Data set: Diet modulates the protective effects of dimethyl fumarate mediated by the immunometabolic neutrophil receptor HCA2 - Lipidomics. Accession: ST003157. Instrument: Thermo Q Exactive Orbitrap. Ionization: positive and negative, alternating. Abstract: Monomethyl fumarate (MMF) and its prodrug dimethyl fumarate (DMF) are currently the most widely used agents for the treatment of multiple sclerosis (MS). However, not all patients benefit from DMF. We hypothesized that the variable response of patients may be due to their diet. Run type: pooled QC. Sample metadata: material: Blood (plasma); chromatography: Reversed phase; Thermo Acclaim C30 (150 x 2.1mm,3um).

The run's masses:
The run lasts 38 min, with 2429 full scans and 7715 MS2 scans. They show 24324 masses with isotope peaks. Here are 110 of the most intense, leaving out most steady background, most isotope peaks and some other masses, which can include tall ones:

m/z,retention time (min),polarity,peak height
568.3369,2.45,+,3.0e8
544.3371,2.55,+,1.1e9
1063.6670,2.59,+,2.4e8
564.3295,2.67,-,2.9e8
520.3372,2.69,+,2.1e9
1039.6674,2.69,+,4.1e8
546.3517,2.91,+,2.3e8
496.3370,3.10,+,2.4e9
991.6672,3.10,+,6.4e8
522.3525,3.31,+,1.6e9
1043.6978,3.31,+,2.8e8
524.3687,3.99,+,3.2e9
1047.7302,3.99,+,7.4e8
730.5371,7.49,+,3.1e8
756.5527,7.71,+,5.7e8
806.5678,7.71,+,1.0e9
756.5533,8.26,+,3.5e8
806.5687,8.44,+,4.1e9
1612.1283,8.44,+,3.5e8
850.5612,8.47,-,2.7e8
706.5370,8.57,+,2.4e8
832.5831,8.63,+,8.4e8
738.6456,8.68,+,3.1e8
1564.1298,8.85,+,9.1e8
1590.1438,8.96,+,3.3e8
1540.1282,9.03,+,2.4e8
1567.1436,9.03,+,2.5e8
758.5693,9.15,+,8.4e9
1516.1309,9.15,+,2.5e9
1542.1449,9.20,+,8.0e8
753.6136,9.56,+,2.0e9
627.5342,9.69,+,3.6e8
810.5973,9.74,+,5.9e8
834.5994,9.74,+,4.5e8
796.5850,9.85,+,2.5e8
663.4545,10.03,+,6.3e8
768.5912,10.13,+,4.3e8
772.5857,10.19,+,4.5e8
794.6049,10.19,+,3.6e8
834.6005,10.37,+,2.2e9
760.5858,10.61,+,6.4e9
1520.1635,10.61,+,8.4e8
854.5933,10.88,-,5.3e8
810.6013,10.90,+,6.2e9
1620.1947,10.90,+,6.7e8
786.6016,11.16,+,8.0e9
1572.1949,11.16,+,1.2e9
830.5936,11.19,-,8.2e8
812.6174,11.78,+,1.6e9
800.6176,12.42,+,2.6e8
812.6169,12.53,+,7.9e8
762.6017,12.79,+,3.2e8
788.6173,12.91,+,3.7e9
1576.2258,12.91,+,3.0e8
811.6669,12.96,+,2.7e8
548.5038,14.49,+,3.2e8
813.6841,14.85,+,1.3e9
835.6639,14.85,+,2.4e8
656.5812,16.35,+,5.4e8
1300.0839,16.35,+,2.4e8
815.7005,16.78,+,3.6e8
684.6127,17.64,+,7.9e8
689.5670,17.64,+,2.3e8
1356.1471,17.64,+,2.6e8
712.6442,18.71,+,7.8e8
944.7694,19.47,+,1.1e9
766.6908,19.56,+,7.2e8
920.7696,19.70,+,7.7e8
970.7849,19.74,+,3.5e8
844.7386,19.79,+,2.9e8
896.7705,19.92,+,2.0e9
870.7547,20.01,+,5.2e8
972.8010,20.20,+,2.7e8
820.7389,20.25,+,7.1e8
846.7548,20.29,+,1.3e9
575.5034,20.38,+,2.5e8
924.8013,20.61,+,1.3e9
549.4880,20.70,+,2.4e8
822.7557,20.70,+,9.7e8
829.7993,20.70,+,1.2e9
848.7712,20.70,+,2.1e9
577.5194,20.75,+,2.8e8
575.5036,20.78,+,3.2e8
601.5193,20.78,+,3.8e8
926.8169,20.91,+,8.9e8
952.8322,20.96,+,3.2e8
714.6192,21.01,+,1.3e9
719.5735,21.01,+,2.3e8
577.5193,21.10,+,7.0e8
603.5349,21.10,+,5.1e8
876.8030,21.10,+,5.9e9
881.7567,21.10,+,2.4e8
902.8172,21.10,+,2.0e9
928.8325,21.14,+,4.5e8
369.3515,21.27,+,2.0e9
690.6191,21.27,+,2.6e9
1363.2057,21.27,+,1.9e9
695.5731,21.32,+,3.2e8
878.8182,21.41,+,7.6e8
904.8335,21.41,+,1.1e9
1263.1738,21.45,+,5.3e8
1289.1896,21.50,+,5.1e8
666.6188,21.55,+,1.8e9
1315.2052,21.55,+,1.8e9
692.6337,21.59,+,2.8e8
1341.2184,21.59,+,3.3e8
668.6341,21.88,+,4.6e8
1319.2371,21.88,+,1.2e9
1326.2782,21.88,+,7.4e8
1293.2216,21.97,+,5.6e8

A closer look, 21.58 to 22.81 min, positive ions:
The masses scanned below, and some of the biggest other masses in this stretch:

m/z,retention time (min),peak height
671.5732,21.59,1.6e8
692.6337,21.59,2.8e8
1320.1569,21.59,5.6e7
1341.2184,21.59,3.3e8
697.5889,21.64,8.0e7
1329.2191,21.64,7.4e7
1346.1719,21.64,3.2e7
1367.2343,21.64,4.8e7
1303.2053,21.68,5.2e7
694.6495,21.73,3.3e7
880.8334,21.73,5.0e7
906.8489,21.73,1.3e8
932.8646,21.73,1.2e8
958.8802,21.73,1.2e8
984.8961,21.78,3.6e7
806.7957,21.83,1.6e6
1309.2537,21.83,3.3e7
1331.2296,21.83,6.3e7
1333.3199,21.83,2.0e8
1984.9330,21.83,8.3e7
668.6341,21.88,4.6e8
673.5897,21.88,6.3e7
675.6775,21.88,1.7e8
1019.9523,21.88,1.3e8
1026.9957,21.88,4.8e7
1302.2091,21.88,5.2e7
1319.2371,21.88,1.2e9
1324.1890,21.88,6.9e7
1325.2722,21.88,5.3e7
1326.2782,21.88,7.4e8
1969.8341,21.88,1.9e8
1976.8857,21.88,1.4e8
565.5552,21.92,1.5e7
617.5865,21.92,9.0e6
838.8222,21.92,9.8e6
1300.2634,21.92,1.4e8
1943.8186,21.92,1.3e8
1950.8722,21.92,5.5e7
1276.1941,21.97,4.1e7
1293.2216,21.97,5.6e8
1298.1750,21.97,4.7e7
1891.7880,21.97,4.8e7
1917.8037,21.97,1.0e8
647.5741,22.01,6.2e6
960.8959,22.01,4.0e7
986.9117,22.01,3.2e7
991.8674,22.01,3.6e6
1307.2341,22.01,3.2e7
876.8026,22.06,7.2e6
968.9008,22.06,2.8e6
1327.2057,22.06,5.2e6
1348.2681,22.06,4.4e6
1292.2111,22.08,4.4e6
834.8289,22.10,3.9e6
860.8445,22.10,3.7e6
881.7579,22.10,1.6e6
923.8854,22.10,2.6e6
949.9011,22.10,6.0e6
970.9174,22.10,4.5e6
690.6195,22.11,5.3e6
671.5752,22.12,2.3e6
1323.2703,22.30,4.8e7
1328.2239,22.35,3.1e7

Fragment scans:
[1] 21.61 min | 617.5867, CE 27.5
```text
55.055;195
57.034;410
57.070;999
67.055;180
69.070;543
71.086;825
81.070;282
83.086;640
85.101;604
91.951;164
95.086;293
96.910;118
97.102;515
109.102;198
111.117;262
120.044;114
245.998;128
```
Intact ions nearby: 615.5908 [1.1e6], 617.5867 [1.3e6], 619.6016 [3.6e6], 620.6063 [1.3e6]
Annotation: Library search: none. Tentative formulas, best first: C41H77O3+, score 0.88; C36H77N2O5+, score 0.12. If right, neutral C41H76O3, [M+H]+. Assuming C41H77O3+: assigned product ions: 111.117 C8H15+, 109.102 C8H13+, 97.102 C7H13+, 95.086 C7H11+, 85.101 C6H13+, 83.086 C6H11+, 81.070 C6H9+, 71.086 C5H11+, 69.070 C5H9+, 67.055 C5H7+, 57.070 C4H9+, 57.034 C3H5O+, 55.055 C4H7+.

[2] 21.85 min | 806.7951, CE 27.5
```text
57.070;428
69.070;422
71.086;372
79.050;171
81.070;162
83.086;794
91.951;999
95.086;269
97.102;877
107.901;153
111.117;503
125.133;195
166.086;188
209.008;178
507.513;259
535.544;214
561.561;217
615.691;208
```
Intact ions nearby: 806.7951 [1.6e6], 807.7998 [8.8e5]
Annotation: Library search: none. Formula: undetermined. Fragments with one fitting formula: 125.133 C9H17+, 111.117 C8H15+, 97.102 C7H13+, 95.086 C7H11+, 83.086 C6H11+, 81.070 C6H9+, 71.086 C5H11+, 69.070 C5H9+, 57.070 C4H9+.

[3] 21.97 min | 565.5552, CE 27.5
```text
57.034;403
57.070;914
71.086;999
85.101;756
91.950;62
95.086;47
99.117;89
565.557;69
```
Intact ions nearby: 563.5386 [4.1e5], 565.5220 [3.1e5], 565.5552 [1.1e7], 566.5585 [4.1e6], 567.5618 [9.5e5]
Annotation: Formula only (level 4): ion C37H73O3+; adduct uncertain.
Assigned peaks:
- 57.034 C3H5O+
- 57.070 C4H9+
- 71.086 C5H11+
- 85.101 C6H13+
- 95.086 C7H11+
- 99.117 C7H15+
- 565.557 C37H73O3+ (precursor)

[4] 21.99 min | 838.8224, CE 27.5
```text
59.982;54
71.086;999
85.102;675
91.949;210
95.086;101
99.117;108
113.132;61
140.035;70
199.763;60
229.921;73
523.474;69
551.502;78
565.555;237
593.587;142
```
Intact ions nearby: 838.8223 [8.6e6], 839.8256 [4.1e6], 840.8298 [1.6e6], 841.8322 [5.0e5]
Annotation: Best ion formula, uncertain: C53H108NO5+.
Assigned peaks:
- 71.086 C5H11+
- 85.102 C6H13+
- 95.086 C7H11+
- 99.117 C7H15+
- 113.132 C8H17+
- 565.555 C37H73O3+
- 593.587 C39H77O3+

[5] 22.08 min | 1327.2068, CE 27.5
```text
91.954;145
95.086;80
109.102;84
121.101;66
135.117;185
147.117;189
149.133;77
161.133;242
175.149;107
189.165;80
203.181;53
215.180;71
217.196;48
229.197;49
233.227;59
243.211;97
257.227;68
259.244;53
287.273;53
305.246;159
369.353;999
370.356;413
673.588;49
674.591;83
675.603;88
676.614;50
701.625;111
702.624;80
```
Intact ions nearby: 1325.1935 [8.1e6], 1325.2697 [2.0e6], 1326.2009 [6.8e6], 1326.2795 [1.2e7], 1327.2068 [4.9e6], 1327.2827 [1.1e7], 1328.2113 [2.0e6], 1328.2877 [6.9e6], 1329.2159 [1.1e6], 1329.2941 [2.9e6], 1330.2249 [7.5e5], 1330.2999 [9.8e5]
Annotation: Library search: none. Formula: undetermined. Fragments with one fitting formula: 161.133 C12H17+, 149.133 C11H17+, 147.117 C11H15+, 135.117 C10H15+, 121.101 C9H13+, 109.102 C8H13+, 95.086 C7H11+. The spectrum may be mixed.

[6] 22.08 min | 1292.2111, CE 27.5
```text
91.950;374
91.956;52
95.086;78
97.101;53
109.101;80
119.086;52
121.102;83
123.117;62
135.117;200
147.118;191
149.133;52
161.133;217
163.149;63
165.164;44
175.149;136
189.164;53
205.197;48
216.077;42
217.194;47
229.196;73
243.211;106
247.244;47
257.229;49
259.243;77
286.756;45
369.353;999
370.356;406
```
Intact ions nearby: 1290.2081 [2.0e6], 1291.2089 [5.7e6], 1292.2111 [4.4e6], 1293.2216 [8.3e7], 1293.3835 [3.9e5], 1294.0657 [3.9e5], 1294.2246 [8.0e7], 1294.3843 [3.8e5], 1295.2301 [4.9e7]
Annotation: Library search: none. Formula: undetermined. Fragments with one fitting formula: 163.149 C12H19+, 161.133 C12H17+, 149.133 C11H17+, 147.118 C11H15+, 135.117 C10H15+, 123.117 C9H15+, 121.102 C9H13+, 119.086 C9H11+, 109.101 C8H13+, 97.101 C7H13+, 95.086 C7H11+.

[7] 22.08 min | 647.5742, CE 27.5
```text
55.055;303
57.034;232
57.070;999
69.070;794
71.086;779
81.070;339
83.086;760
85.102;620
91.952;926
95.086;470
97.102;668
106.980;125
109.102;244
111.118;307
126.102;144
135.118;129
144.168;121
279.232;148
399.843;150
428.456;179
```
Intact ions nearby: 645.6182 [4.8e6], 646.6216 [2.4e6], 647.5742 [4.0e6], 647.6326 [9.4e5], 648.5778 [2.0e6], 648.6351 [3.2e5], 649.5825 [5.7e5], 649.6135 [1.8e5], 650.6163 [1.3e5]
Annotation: Tentatively Cholesteryl palmitate, CCCCCCCCCCCCCCCC(=O)OC1CCC2(C)C(=CCC3C2CCC2(C)C(C(C)CCCC(C)C)CCC32)C1 or a related isomer (C43H76O2, [M+Na]+). Confidence 0.61.
Chance of each structure for C43H76O2 [M+Na]+:
- Cholesteryl palmitate, CCCCCCCCCCCCCCCC(=O)OC1CCC2(C)C(=CCC3C2CCC2(C)C(C(C)CCCC(C)C)CCC32)C1 0.45
- CCCCCCCCCCCCCCCC(=O)OC=C(C)CCCC(C)C1CCC2C3CCC4CCCCC4(C)C3CCC12C 0.14
- not listed 0.41
Assigned peaks:
- 55.055 C4H7+
- 57.034 C3H5O+
- 57.070 C4H9+
- 69.070 C5H9+
- 71.086 C5H11+
- 81.070 C6H9+
- 83.086 C6H11+
- 85.102 C6H13+
- 95.086 C7H11+
- 97.102 C7H13+
- 109.102 C8H13+
- 111.118 C8H15+
- 135.118 C10H15+

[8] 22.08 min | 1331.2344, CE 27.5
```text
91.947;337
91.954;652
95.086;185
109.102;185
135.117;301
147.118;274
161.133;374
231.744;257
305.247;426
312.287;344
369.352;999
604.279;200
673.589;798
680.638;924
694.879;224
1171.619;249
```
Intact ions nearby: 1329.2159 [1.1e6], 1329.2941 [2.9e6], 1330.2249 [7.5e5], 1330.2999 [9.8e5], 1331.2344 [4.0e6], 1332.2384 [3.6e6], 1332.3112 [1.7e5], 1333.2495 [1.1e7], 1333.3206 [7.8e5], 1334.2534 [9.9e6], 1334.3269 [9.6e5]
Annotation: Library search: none. Formula: undetermined. Fragments with one fitting formula: 161.133 C12H17+, 147.118 C11H15+, 135.117 C10H15+, 109.102 C8H13+, 95.086 C7H11+.

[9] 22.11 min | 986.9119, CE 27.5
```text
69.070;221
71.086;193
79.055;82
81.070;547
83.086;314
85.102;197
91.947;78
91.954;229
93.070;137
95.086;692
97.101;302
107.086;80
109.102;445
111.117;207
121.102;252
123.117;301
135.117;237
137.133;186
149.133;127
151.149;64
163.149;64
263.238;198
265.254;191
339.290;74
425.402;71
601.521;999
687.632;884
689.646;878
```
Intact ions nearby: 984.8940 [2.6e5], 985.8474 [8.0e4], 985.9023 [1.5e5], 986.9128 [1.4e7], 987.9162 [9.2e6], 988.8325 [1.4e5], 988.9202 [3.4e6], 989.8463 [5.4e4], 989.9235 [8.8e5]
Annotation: Lipid: TG 60:3 (C63H116O6, [M+NH4]+). Only the total of carbons and double bonds is known.
Assigned peaks:
- 69.070 C5H9+
- 71.086 C5H11+
- 79.055 C6H7+
- 81.070 C6H9+
- 83.086 C6H11+
- 85.102 C6H13+
- 93.070 C7H9+
- 95.086 C7H11+
- 97.101 C7H13+
- 107.086 C8H11+
- 109.102 C8H13+
- 111.117 C8H15+
- 121.102 C9H13+
- 123.117 C9H15+
- 135.117 C10H15+
- 137.133 C10H17+
- 149.133 C11H17+
- 151.149 C11H19+
- 163.149 C12H19+
- 263.238 C18H31O+
- 265.254 C18H33O+
- 339.290 C21H39O3+
- 425.402 C27H53O3+
- 601.521 C39H69O4+
- 687.632 C45H83O4+
- 689.646 C45H85O4+

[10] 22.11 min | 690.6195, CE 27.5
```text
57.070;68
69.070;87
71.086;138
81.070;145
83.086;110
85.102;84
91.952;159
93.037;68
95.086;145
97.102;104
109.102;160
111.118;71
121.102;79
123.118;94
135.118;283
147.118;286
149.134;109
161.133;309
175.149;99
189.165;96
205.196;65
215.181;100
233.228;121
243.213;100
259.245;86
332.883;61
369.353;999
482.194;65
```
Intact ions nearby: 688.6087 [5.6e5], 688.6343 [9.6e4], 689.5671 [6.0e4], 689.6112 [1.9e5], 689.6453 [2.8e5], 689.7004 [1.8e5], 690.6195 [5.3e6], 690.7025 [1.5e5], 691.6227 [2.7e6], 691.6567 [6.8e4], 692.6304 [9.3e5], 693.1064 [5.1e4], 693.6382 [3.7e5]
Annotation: Probably CE 20:4, C47H76O2, as [M+NH4]+. Confidence 0.88.
Assigned peaks:
- 57.070 C4H9+
- 69.070 C5H9+
- 71.086 C5H11+
- 81.070 C6H9+
- 83.086 C6H11+
- 85.102 C6H13+
- 95.086 C7H11+
- 97.102 C7H13+
- 109.102 C8H13+
- 111.118 C8H15+
- 121.102 C9H13+
- 123.118 C9H15+
- 135.118 C10H15+
- 147.118 C11H15+
- 149.134 C11H17+
- 161.133 C12H17+
- 175.149 C13H19+
- 189.165 C14H21+
- 205.196 C15H25+
- 215.181 C16H23+
- 233.228 C17H29+
- 243.213 C18H27+
- 259.245 C19H31+
- 369.353 C27H45+

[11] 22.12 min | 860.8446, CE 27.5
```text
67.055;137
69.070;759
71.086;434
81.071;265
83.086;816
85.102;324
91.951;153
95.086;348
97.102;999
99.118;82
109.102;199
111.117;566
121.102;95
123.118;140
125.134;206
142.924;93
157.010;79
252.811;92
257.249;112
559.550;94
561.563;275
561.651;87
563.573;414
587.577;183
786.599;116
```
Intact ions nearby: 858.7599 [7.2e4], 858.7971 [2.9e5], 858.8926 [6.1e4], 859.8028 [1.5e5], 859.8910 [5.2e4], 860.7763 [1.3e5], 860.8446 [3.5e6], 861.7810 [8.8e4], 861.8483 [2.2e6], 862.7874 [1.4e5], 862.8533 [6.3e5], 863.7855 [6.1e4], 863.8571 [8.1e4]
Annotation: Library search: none. Formula: undetermined. Fragments with one fitting formula: 125.134 C9H17+, 123.118 C9H15+, 121.102 C9H13+, 111.117 C8H15+, 109.102 C8H13+, 99.118 C7H15+, 97.102 C7H13+, 95.086 C7H11+, 85.102 C6H13+, 83.086 C6H11+, 81.071 C6H9+, 71.086 C5H11+, 69.070 C5H9+, 67.055 C5H7+.

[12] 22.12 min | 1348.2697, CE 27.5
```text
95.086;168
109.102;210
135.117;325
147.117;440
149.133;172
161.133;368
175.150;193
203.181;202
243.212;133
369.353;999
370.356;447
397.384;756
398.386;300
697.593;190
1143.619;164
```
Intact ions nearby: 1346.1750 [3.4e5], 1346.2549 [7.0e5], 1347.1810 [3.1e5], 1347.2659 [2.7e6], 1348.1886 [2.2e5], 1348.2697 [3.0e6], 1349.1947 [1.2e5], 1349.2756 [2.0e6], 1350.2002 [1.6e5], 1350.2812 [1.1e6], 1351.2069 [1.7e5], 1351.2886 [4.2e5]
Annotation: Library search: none. Formula: undetermined. Fragments with one fitting formula: 161.133 C12H17+, 149.133 C11H17+, 147.117 C11H15+, 135.117 C10H15+, 109.102 C8H13+, 95.086 C7H11+.

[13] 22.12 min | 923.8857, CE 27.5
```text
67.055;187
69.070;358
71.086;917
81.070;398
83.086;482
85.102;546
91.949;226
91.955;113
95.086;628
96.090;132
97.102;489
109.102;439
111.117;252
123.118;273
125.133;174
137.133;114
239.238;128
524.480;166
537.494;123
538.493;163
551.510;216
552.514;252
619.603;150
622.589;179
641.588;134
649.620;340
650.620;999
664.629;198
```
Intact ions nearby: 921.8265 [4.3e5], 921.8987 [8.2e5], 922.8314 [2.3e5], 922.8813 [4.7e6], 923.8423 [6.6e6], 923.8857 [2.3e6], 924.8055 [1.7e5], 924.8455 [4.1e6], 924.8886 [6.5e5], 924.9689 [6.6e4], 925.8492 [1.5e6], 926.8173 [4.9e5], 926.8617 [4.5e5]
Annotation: Best ion formula, uncertain: C58H116NO6+. The spectrum may be mixed.

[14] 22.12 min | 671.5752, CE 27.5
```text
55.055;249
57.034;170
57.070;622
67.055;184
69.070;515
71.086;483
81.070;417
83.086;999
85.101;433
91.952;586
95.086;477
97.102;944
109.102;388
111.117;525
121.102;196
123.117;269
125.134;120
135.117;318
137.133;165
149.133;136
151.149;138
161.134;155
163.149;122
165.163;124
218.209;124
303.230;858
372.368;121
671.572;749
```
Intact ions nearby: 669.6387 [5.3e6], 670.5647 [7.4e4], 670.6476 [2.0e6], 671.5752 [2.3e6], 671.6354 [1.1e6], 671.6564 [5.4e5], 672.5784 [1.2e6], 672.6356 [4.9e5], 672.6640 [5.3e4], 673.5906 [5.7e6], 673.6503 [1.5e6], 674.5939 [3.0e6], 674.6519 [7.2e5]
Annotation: Tentatively the lipid CE 18:2 (C45H76O2, [M+Na]+). Confidence 0.56.
Assigned peaks:
- 55.055 C4H7+
- 57.034 C3H5O+
- 57.070 C4H9+
- 67.055 C5H7+
- 69.070 C5H9+
- 71.086 C5H11+
- 81.070 C6H9+
- 83.086 C6H11+
- 85.101 C6H13+
- 95.086 C7H11+
- 97.102 C7H13+
- 109.102 C8H13+
- 111.117 C8H15+
- 121.102 C9H13+
- 123.117 C9H15+
- 125.134 C9H17+
- 135.117 C10H15+
- 137.133 C10H17+
- 149.133 C11H17+
- 151.149 C11H19+
- 161.134 C12H17+
- 163.149 C12H19+
- 303.230 C18H32NaO2+
- 671.572 C45H76NaO2+ (precursor)

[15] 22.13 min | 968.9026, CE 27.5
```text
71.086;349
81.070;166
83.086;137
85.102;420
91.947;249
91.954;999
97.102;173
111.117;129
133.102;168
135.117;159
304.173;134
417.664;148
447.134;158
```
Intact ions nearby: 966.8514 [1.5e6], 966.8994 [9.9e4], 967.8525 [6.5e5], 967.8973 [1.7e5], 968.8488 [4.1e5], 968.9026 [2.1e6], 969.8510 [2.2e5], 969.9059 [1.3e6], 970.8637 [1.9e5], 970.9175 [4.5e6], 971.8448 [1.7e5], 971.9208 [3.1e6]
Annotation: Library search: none. Formula: undetermined. Fragments with one fitting formula: 135.117 C10H15+, 133.102 C10H13+, 111.117 C8H15+, 97.102 C7H13+, 85.102 C6H13+, 83.086 C6H11+, 81.070 C6H9+, 71.086 C5H11+.

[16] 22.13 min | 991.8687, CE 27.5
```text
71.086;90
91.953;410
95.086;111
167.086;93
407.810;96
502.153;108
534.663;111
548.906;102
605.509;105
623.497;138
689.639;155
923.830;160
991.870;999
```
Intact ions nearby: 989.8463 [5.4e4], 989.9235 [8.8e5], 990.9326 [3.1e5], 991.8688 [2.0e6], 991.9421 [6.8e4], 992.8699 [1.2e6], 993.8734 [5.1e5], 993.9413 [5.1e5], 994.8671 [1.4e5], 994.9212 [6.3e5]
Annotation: Comes out with scan 9, and the two masses fit one molecule, C63H116O6, as [M+NH4]+ there and [M+Na]+ here. So this ion is probably C63H116NaO6+.

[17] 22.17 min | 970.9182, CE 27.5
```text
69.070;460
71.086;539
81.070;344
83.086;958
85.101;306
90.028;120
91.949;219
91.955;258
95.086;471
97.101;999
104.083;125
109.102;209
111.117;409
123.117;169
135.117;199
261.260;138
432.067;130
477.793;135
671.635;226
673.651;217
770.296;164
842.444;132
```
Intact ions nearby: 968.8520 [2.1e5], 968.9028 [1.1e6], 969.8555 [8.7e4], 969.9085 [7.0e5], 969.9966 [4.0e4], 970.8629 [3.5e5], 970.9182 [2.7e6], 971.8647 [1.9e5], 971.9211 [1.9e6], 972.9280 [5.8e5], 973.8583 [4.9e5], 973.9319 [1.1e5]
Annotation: Ion C63H120NO5+, likely [M+NH4]+ of C63H116O5; structure open. Confidence 0.78.
Assigned peaks:
- 69.070 C5H9+
- 71.086 C5H11+
- 81.070 C6H9+
- 83.086 C6H11+
- 85.101 C6H13+
- 95.086 C7H11+
- 97.101 C7H13+
- 109.102 C8H13+
- 111.117 C8H15+
- 123.117 C9H15+
- 135.117 C10H15+
- 261.260 C19H33+
- 671.635 C45H83O3+
- 673.651 C45H85O3+

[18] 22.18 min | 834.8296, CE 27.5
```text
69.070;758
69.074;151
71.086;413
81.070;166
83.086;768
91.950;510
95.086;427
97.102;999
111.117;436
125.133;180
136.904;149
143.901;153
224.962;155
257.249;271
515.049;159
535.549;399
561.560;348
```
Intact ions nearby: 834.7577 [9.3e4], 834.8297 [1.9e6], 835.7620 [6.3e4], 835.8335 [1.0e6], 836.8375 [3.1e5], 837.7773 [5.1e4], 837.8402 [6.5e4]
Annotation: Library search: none. Formula: undetermined. Fragments with one fitting formula: 125.133 C9H17+, 111.117 C8H15+, 97.102 C7H13+, 95.086 C7H11+, 83.086 C6H11+, 81.070 C6H9+, 71.086 C5H11+, 69.070 C5H9+.

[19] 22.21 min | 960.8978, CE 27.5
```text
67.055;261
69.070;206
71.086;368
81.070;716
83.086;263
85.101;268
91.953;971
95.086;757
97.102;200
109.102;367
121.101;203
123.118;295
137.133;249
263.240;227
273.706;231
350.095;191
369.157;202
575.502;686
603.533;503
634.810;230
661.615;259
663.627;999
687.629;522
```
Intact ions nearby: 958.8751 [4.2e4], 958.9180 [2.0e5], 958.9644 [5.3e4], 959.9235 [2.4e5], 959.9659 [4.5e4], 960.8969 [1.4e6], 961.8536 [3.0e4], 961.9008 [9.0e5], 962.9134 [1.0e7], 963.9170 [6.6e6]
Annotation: The ion is C61H118NO6+. Confidence 1.00. Class: Glycerolipids.
Assigned peaks:
- 67.055 C5H7+
- 69.070 C5H9+
- 71.086 C5H11+
- 81.070 C6H9+
- 83.086 C6H11+
- 85.101 C6H13+
- 95.086 C7H11+
- 97.102 C7H13+
- 109.102 C8H13+
- 121.101 C9H13+
- 123.118 C9H15+
- 137.133 C10H17+
- 263.240 C18H31O+
- 575.502 C37H67O4+
- 603.533 C39H71O4+
- 661.615 C43H81O4+
- 663.627 C43H83O4+
- 687.629 C45H83O4+

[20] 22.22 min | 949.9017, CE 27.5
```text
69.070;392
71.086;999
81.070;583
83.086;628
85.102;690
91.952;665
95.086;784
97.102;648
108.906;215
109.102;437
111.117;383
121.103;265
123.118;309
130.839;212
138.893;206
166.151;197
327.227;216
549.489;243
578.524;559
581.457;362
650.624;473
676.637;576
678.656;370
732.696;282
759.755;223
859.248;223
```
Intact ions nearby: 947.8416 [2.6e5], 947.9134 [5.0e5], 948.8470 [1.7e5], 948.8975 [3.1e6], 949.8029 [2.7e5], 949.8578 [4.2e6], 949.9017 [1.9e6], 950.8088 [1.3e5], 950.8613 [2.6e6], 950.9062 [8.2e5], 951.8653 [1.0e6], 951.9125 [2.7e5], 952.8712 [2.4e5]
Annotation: Best ion formula, uncertain: C60H118NO6+. The spectrum may be mixed.

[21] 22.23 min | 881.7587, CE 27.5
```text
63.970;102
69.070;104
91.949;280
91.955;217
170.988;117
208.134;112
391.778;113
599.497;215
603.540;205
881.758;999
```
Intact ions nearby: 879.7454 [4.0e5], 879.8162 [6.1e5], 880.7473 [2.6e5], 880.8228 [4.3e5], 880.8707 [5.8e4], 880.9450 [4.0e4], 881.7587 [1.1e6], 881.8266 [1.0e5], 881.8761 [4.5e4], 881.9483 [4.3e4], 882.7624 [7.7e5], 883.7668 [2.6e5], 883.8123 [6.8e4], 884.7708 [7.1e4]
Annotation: Best ion formula, uncertain: C57H101O6+.

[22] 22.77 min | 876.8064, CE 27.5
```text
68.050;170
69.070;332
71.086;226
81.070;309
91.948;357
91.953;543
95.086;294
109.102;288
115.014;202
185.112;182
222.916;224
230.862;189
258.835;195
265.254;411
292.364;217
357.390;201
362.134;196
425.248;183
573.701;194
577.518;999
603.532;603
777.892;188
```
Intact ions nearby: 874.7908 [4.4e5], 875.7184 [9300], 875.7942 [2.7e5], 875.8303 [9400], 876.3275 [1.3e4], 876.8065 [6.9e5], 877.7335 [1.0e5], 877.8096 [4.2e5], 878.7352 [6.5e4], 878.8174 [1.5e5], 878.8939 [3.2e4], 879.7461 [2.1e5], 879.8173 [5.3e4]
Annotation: Best ion formula, uncertain: C55H106NO6+. Confidence 0.74. Class: Glycerolipids.
Assigned peaks:
- 69.070 C5H9+
- 71.086 C5H11+
- 81.070 C6H9+
- 95.086 C7H11+
- 109.102 C8H13+
- 265.254 C18H33O+
- 577.518 C37H69O4+
- 603.532 C39H71O4+

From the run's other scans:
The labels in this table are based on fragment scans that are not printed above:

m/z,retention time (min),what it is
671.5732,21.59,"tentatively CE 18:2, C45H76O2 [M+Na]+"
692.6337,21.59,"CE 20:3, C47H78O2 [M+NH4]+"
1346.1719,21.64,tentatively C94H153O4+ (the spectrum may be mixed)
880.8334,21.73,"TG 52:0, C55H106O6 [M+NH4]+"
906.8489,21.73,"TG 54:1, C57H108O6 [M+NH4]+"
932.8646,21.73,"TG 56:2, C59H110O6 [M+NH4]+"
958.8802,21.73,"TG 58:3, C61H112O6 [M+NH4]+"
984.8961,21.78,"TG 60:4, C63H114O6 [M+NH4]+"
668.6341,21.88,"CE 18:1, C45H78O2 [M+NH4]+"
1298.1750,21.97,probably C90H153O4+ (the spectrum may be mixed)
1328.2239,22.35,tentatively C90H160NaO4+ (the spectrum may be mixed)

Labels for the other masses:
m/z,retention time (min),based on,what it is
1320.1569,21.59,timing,probably [2M+Na]+ of the molecule that gives 671.5732 (tentatively CE 18:2)
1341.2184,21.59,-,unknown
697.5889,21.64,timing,probably [M+Na]+ of the molecule that gives 692.6337 (CE 20:3)
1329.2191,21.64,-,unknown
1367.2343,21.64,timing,probably [2M+NH4]+ of the molecule that gives 692.6337 (CE 20:3)
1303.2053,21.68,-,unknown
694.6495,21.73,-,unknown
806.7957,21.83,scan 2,unknown
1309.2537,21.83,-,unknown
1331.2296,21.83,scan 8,unknown
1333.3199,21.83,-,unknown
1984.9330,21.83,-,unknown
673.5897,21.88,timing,probably [M+Na]+ of the molecule that gives 668.6341 (CE 18:1)
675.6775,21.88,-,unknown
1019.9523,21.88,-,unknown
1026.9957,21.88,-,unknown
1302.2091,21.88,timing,probably [2M+H]+ of the molecule that gives 668.6341 (CE 18:1)
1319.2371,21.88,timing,probably [2M+NH4]+ of the molecule that gives 668.6341 (CE 18:1)
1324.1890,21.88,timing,probably [2M+Na]+ of the molecule that gives 668.6341 (CE 18:1)
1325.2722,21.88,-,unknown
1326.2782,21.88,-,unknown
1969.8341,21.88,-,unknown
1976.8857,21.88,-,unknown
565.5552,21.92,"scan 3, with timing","C37H73O3+, probably an in-source fragment of the molecule that gives 838.8222 (tentatively C53H108NO5+)"
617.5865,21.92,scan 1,unknown
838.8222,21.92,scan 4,tentatively C53H108NO5+
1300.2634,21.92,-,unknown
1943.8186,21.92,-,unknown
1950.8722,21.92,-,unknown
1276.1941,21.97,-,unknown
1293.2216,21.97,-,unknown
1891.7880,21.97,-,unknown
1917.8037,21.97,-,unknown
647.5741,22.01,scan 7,"tentatively Cholesteryl palmitate or an isomer, C43H76O2 [M+Na]+"
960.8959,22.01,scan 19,C61H118NO6+
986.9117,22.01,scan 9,"TG 60:3, C63H116O6 [M+NH4]+"
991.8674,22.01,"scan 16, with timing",probably [M+Na]+ of the molecule that gives 986.9117 (TG 60:3)
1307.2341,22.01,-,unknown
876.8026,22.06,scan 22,tentatively C55H106NO6+
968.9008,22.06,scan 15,unknown
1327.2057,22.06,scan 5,unknown
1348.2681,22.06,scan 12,unknown
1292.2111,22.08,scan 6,unknown
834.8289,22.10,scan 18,unknown
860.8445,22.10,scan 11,unknown
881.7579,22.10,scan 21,tentatively C57H101O6+
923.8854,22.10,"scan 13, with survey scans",probably an isotope peak of 922.8813
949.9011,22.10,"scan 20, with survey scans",probably an isotope peak of 948.8967
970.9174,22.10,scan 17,probably C63H116O5 [M+NH4]+
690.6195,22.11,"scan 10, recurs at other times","likely CE 20:4, C47H76O2 [M+NH4]+ (perhaps background, or a peak's tail)"
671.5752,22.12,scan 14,"tentatively CE 18:2, C45H76O2 [M+Na]+"
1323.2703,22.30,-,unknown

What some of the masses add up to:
- At 21.59 min, 3 masses probably come from one molecule, CE 20:3 (C47H78O2): 692.6337 [M+NH4]+, 697.5889 [M+Na]+ and 1367.2343 [2M+NH4]+.
- At 21.59 min, 2 masses probably come from one molecule, tentatively CE 18:2 (C45H76O2): 671.5732 [M+Na]+ and 1320.1569 [2M+Na]+.
- At 21.88 min, 5 masses probably come from one molecule, CE 18:1 (C45H78O2): 668.6341 [M+NH4]+, 673.5897 [M+Na]+, 1302.2091 [2M+H]+, 1324.1890 [2M+Na]+ and 1319.2371 [2M+NH4]+.
- At 22.01 min, 2 masses probably come from one molecule, TG 60:3 (C63H116O6): 986.9117 [M+NH4]+ and 991.8674 [M+Na]+.